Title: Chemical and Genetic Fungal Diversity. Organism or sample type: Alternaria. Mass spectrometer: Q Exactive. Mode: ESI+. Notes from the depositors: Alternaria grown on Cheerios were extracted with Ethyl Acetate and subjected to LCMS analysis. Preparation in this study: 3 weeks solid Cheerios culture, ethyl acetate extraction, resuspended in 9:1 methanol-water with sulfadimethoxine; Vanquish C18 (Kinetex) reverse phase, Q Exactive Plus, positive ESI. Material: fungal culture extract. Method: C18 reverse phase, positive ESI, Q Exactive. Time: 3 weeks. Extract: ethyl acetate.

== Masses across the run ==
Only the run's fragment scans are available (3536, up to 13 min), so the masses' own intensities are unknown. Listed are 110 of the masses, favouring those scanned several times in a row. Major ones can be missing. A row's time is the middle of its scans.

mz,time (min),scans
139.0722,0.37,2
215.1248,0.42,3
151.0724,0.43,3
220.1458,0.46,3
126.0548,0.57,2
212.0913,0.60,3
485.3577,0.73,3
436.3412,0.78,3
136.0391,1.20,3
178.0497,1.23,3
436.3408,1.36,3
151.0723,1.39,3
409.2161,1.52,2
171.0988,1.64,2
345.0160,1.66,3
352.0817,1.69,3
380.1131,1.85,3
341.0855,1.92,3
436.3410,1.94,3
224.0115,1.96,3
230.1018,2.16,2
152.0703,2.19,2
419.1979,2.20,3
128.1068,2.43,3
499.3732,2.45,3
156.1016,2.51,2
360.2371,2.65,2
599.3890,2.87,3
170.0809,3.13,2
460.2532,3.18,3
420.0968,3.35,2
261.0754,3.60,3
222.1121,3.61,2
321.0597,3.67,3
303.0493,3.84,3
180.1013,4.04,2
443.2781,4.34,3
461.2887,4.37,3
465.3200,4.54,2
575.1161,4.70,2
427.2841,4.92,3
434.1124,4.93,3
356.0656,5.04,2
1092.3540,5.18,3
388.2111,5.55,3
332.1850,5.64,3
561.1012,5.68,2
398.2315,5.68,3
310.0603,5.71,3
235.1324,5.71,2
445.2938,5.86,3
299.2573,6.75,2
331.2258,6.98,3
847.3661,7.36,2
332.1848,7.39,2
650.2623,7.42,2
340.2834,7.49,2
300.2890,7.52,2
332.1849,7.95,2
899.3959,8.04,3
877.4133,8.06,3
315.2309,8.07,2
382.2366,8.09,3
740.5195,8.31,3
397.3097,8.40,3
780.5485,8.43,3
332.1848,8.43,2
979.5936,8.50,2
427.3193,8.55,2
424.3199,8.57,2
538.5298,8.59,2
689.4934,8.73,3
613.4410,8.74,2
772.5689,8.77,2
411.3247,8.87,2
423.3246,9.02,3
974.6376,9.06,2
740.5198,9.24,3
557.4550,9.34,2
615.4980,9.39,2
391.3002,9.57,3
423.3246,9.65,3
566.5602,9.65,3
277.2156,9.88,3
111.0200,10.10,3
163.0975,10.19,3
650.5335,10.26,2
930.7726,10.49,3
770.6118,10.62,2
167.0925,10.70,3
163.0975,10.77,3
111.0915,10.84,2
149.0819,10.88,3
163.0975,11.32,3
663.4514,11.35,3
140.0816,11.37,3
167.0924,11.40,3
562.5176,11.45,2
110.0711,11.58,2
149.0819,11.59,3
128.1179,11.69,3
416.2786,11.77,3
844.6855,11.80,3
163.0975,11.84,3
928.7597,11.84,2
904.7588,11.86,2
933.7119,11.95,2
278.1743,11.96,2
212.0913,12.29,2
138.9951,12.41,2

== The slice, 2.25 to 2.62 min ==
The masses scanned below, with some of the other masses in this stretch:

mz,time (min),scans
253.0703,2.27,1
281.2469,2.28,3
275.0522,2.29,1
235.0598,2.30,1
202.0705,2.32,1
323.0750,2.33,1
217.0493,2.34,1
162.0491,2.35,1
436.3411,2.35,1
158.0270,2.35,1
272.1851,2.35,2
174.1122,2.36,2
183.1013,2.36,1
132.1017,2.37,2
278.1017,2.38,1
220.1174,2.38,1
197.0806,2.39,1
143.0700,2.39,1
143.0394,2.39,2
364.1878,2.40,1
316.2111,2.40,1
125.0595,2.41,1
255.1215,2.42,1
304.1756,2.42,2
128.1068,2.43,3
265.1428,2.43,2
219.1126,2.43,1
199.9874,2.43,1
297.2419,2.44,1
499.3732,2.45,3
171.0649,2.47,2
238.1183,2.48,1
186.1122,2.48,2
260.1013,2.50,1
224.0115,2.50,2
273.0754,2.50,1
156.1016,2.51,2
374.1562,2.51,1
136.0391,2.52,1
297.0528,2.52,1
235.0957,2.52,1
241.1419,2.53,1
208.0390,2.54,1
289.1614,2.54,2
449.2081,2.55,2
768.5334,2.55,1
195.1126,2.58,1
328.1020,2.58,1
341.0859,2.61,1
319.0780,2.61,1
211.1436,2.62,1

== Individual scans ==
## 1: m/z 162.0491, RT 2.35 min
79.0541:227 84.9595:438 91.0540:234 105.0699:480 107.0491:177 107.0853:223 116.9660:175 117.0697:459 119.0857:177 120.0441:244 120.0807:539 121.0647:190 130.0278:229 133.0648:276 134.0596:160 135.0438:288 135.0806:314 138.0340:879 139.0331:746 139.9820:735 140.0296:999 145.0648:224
Low-mass fragments fit 117.0697 C9H9+, 91.0540 C7H7+. Often a marker: 91.0540 (benzyl or tropylium); isomers are possible.

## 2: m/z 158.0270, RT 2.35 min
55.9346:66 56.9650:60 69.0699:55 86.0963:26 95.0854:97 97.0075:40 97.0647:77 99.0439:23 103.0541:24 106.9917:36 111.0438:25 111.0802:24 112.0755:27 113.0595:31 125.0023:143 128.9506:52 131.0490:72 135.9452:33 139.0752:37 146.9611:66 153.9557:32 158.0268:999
Tentative composition C6H8NO2S+. The call may need more than this one scan.

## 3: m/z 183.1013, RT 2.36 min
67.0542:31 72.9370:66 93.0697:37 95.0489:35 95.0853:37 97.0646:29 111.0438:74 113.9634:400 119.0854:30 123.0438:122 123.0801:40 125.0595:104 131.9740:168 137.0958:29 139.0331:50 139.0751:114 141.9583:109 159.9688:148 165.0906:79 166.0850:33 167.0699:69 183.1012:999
C10H15O3+; most likely C10H14O3 as [M+H]+. No structure assigned.

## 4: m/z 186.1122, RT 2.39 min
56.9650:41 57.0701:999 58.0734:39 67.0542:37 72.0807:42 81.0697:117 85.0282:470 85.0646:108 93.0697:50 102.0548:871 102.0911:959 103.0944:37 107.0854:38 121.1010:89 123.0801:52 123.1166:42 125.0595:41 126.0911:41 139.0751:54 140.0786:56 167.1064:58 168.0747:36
C9H16NO3+; most likely C9H15NO3 as [M+H]+. No structure assigned.
Structure candidates for C9H15NO3 [M+H]+, most likely first: CC(=O)CC(=O)NC(=O)CC(C)C (in silico) 7%; 2-methyl-N-(3-oxobutanoyl)butanamide, CCC(C)C(=O)NC(=O)CC(C)=O 6%; N-(3-oxobutanoyl)pentanamide, CCCCC(=O)NC(=O)CC(C)=O 4%; something else 83%
Annotated peaks: 139.0751 C8H11O2+ (loss of CH5NO); 126.0911 C7H12NO+ (loss of C2H4O2); 125.0595 C7H9O2+ (loss of C2H7NO); 123.0801 C8H11O+ (loss of CH5NO2); 102.0911 C5H12NO+ (loss of C4H4O2); 102.0548 C4H8NO2+ (loss of C5H8O); 93.0697 C7H9+ (loss of C2H7NO3); 85.0646 C5H9O+; 85.0282 C4H5O2+; 81.0697 C6H9+; 72.0807 C4H10N+; 57.0701 C4H9+

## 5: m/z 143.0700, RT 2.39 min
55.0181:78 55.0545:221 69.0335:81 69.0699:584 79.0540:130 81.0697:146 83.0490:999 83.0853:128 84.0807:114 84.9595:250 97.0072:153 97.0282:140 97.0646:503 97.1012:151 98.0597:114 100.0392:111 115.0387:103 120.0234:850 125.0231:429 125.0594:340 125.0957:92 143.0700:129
Precursor loses H2O to 125.0594, CH2O2 to 97.0646, C2H4O2 to 83.0490, C2H2O3 to 69.0699. Low-mass fragments fit 125.0594 C7H9O2+, 115.0387 C5H7O3+, 100.0392 C4H6NO2+, 98.0597 C5H8NO+, 97.0646 C6H9O+, 97.0282 C5H5O2+, 83.0853 C6H11+, 83.0490 C5H7O+, 81.0697 C6H9+, 79.0540 C6H7+, 69.0699 C5H9+, 69.0335 C4H5O+, 55.0545 C4H7+, 55.0181 C3H3O+.

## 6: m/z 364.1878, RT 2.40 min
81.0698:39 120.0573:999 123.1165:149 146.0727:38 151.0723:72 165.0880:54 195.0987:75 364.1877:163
C17H31ClNO5+; most likely C17H30ClNO5 as [M+H]+. No structure assigned.
Structure candidates for C17H30ClNO5 [M+H]+, most likely first: CC1(C)CC(OC(=O)CCC(=O)OCCO)CC(C)(C)N1CCCl (in silico) 18%; something else 82%
Annotated peaks: 364.1877 C17H31ClNO5+ precursor; 123.1165 C9H15+; 120.0573 C5H11ClN+

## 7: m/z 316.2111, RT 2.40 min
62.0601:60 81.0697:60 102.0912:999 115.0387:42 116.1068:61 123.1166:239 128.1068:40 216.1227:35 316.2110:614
Tentatively COC(=O)CCC(=O)OCCN1C(C)(C)CC(O)CC1(C)C or a related isomer (C16H29NO5, [M+H]+). Class: Fatty Acyls.
Structure candidates for C16H29NO5 [M+H]+, most likely first: COC(=O)CCC(=O)OCCN1C(C)(C)CC(O)CC1(C)C 21%; C=C(CC(=O)OC)OOCCN1C(C)(C)CC(O)CC1(C)C 6%; COC(=O)CCC(=O)OCCN1C(C)(C)CCC(O)C1(C)C 5%; COC(=O)CCC(=O)OC1CC(C)(C)N(CCO)C(C)(C)C1 (in silico) 3%; something else 65%
Annotated peaks: 316.2110 C16H30NO5+ precursor; 128.1068 C7H14NO+; 123.1166 C9H15+; 116.1068 C6H14NO+; 115.0387 C5H7O3+; 102.0912 C5H12NO+; 81.0697 C6H9+; 62.0601 C2H8NO+

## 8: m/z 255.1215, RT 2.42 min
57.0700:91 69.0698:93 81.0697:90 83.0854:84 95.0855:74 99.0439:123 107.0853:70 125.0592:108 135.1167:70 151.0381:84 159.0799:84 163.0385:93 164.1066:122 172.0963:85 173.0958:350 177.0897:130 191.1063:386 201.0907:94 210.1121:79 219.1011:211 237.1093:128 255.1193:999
Precursor loses 2 H2O to 219.1011, 3 H2O to 201.0907, CH2O2 + H2O to 191.1063. Formula candidates: C13H19O5+ 0.74. The first would be C13H18O5 as [M+H]+. If C13H19O5+: fragment formulas: 219.1011 C13H15O3+, 201.0907 C13H13O2+, 191.1063 C12H15O2+, 177.0897 C11H13O2+, 173.0958 C12H13O+, 159.0799 C11H11O+, 151.0381 C8H7O3+, 135.1167 C10H15+, 125.0592 C7H9O2+, 107.0853 C8H11+, 99.0439 C5H7O2+, 95.0855 C7H11+, 83.0854 C6H11+, 81.0697 C6H9+, 69.0698 C5H9+, 57.0700 C4H9+.

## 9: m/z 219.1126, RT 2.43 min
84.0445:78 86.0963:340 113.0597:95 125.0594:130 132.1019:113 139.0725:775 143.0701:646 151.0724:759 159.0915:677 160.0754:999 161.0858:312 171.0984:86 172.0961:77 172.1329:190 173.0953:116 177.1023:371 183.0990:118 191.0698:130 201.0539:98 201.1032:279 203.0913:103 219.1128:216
C12H15N2O2+; most likely C12H14N2O2 as [M+H]+. No structure assigned.

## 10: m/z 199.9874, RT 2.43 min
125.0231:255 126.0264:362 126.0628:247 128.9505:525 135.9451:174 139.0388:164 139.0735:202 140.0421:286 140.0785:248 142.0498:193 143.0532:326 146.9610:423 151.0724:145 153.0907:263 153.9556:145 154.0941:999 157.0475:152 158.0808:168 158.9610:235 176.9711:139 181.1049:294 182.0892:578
Reads as iron adduct ion (FeC5H8N2O3+). A better scan would help confirm this.

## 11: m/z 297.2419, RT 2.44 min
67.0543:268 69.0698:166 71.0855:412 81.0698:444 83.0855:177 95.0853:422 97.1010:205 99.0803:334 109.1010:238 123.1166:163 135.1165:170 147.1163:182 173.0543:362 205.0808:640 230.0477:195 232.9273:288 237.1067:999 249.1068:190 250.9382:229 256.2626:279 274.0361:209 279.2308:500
The ion is C18H33O3+.
Annotated peaks: 279.2308 C18H31O2+ (loss of H2O); 147.1163 C11H15+; 135.1165 C10H15+; 123.1166 C9H15+; 109.1010 C8H13+; 99.0803 C6H11O+; 97.1010 C7H13+; 95.0853 C7H11+; 83.0855 C6H11+; 81.0698 C6H9+; 71.0855 C5H11+; 69.0698 C5H9+; 67.0543 C5H7+

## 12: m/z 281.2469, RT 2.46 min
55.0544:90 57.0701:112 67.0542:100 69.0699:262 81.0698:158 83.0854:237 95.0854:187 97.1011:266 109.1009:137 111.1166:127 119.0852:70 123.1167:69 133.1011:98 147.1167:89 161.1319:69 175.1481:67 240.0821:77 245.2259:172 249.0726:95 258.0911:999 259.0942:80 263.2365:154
The ion is C18H33O2+.
Annotated peaks: 263.2365 C18H31O+ (loss of H2O); 245.2259 C18H29+ (loss of 2 H2O); 147.1167 C11H15+; 133.1011 C10H13+; 123.1167 C9H15+; 119.0852 C9H11+; 111.1166 C8H15+; 109.1009 C8H13+; 97.1011 C7H13+; 95.0854 C7H11+; 83.0854 C6H11+; 81.0698 C6H9+; 69.0699 C5H9+; 67.0542 C5H7+; 57.0701 C4H9+; 55.0544 C4H7+

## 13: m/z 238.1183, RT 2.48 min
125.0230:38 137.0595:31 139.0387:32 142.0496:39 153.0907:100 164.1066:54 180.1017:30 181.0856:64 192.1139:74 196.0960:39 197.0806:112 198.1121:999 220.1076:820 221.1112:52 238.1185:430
Tentative composition C11H16N3O3+. A better scan would help confirm this.
Annotated peaks: 238.1185 C11H16N3O3+ precursor; 220.1076 C11H14N3O2+ (loss of H2O); 198.1121 C10H16NO3+ (loss of CN2); 181.0856 C10H13O3+ (loss of CH3N3); 164.1066 C10H14NO+ (loss of CH2N2O2); 153.0907 C9H13O2+ (loss of C2H3N3O)

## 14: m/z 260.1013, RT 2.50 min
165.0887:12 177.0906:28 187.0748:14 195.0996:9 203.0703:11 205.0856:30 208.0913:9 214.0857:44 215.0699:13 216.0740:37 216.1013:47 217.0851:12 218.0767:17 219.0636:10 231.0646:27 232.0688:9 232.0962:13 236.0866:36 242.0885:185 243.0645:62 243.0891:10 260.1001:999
Tentative composition C11H15N3NaO3+. Another ion of the same compound would help confirm this.
Annotated peaks: 260.1001 C11H15N3NaO3+ precursor; 242.0885 C11H13N3NaO2+ (loss of H2O); 216.0740 C9H11N3NaO2+ (loss of C2H4O); 165.0887 C8H14NaO2+ (loss of C3HN3O)

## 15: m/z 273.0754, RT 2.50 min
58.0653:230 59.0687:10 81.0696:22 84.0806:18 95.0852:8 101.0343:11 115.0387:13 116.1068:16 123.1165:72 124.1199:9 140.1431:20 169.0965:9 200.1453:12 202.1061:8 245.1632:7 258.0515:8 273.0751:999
Tentative composition C15H13O5+.

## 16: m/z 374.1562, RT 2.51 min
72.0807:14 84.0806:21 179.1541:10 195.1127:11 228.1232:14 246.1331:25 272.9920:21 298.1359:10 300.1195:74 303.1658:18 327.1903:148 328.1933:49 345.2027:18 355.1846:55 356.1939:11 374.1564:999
Tentative composition C18H25NNaO6+. A better scan would help confirm this.

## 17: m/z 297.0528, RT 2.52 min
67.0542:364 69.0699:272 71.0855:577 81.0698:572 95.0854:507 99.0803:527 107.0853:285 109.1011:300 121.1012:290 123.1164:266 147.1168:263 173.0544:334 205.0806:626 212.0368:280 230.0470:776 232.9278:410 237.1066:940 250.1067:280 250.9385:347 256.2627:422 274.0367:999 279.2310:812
Low-mass fragments fit 121.1012 C9H13+, 107.0853 C8H11+, 99.0803 C6H11O+, 95.0854 C7H11+, 81.0698 C6H9+, 71.0855 C5H11+, 69.0699 C5H9+, 67.0542 C5H7+.

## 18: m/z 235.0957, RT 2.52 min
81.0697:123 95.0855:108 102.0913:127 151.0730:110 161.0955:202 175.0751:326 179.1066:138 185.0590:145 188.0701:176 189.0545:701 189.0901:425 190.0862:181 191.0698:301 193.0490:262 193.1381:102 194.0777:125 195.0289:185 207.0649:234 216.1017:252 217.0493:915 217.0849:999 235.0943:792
Precursor loses H2O to 217.0849, CH2O2 to 189.0901, C2H6O to 189.0545, C2H4O2 to 175.0751. Low-mass fragments fit 102.0913 C5H12NO+, 95.0855 C7H11+, 81.0697 C6H9+.

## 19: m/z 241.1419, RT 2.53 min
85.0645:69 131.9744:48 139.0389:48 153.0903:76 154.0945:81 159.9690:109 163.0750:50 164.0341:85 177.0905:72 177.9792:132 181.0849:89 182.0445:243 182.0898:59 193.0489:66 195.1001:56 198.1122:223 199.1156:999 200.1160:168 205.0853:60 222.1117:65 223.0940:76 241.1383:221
Tentative composition C13H21O4+. A better scan would help confirm this. Much of the strong signal is not assigned to this ion.

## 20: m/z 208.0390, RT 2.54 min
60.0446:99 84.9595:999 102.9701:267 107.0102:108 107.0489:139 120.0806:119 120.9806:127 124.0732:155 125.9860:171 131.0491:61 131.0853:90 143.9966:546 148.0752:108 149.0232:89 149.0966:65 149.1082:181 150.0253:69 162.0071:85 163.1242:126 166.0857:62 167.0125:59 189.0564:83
Reads as calcium adduct ion (CaC7H10N3O2+). A better scan would help confirm this.

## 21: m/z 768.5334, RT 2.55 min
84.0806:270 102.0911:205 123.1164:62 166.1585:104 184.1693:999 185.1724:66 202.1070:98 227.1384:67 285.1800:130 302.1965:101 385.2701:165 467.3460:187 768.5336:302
Low-mass fragments fit 166.1585 C11H20N+, 123.1164 C9H15+, 102.0911 C5H12NO+, 84.0806 C5H10N+. Often a marker: 84.0806 (lysine or pipecolate immonium); isomers are possible.

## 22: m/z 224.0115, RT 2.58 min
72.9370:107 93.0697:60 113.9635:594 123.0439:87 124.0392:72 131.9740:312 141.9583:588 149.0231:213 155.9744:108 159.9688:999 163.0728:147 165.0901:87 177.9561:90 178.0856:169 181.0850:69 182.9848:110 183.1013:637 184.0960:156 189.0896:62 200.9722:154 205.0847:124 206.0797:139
Reads as iron adduct ion (FeC7H10N3O2+).

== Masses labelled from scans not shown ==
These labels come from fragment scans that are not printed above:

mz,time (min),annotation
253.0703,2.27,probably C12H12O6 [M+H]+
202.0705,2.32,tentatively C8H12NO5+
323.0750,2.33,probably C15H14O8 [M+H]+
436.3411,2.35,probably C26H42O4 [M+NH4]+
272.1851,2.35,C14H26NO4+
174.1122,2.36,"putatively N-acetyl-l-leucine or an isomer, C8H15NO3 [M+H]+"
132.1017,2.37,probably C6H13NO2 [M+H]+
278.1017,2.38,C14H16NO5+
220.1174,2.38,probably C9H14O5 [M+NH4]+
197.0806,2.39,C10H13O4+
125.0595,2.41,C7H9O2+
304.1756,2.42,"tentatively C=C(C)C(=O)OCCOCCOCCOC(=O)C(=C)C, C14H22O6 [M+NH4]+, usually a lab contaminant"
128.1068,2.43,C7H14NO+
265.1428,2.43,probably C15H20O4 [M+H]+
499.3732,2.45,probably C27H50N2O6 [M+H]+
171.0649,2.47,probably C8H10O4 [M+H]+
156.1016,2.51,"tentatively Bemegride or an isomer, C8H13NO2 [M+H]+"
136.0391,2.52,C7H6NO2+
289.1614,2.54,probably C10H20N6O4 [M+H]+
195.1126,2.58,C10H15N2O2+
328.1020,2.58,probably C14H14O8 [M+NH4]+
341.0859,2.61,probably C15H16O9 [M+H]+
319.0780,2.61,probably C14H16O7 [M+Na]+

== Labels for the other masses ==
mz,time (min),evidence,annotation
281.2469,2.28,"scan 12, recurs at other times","C18H33O2+ (perhaps background, or a peak's tail)"
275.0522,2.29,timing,probably [M+Na]+ of the molecule that gives 253.0703 (C12H12O6)
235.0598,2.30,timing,probably [M+H-H2O]+ of the molecule that gives 253.0703 (C12H12O6)
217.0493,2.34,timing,probably [M+H-2H2O]+ of the molecule that gives 253.0703 (C12H12O6)
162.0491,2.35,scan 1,unknown
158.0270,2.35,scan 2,tentatively C6H8NO2S+
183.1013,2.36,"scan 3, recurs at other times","probably C10H14O3 [M+H]+ (perhaps background, or a peak's tail)"
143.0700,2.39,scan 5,unknown
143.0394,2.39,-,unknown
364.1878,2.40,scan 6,probably C17H30ClNO5 [M+H]+
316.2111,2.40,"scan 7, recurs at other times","tentatively COC(=O)CCC(=O)OCCN1C(C)(C)CC(O)CC1(C)C or an isomer, C16H29NO5 [M+H]+, usually a lab contaminant (perhaps background, or a peak's tail)"
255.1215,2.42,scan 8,unknown
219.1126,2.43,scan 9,probably C12H14N2O2 [M+H]+
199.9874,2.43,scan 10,probably an iron adduct ion
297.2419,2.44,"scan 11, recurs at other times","C18H33O3+ (perhaps background, or a peak's tail)"
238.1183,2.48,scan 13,tentatively C11H16N3O3+
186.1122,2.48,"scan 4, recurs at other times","probably C9H15NO3 [M+H]+ (perhaps background, or a peak's tail)"
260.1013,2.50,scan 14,tentatively C11H15N3NaO3+
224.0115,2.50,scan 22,probably an iron adduct ion
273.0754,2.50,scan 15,tentatively C15H13O5+
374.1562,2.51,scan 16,tentatively C18H25NNaO6+
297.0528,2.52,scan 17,unknown
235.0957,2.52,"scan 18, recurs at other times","unknown (perhaps background, or a peak's tail)"
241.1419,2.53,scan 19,tentatively C13H21O4+ (the spectrum may be mixed)
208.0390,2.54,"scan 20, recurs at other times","probably a calcium adduct ion (perhaps background, or a peak's tail)"
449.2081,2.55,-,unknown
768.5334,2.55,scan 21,unknown
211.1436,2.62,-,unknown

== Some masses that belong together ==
- At 2.27 min, 4 masses probably come from one molecule, C12H12O6: 253.0703 [M+H]+, 275.0522 [M+Na]+, 235.0598 [M+H-H2O]+ and 217.0493 [M+H-2H2O]+.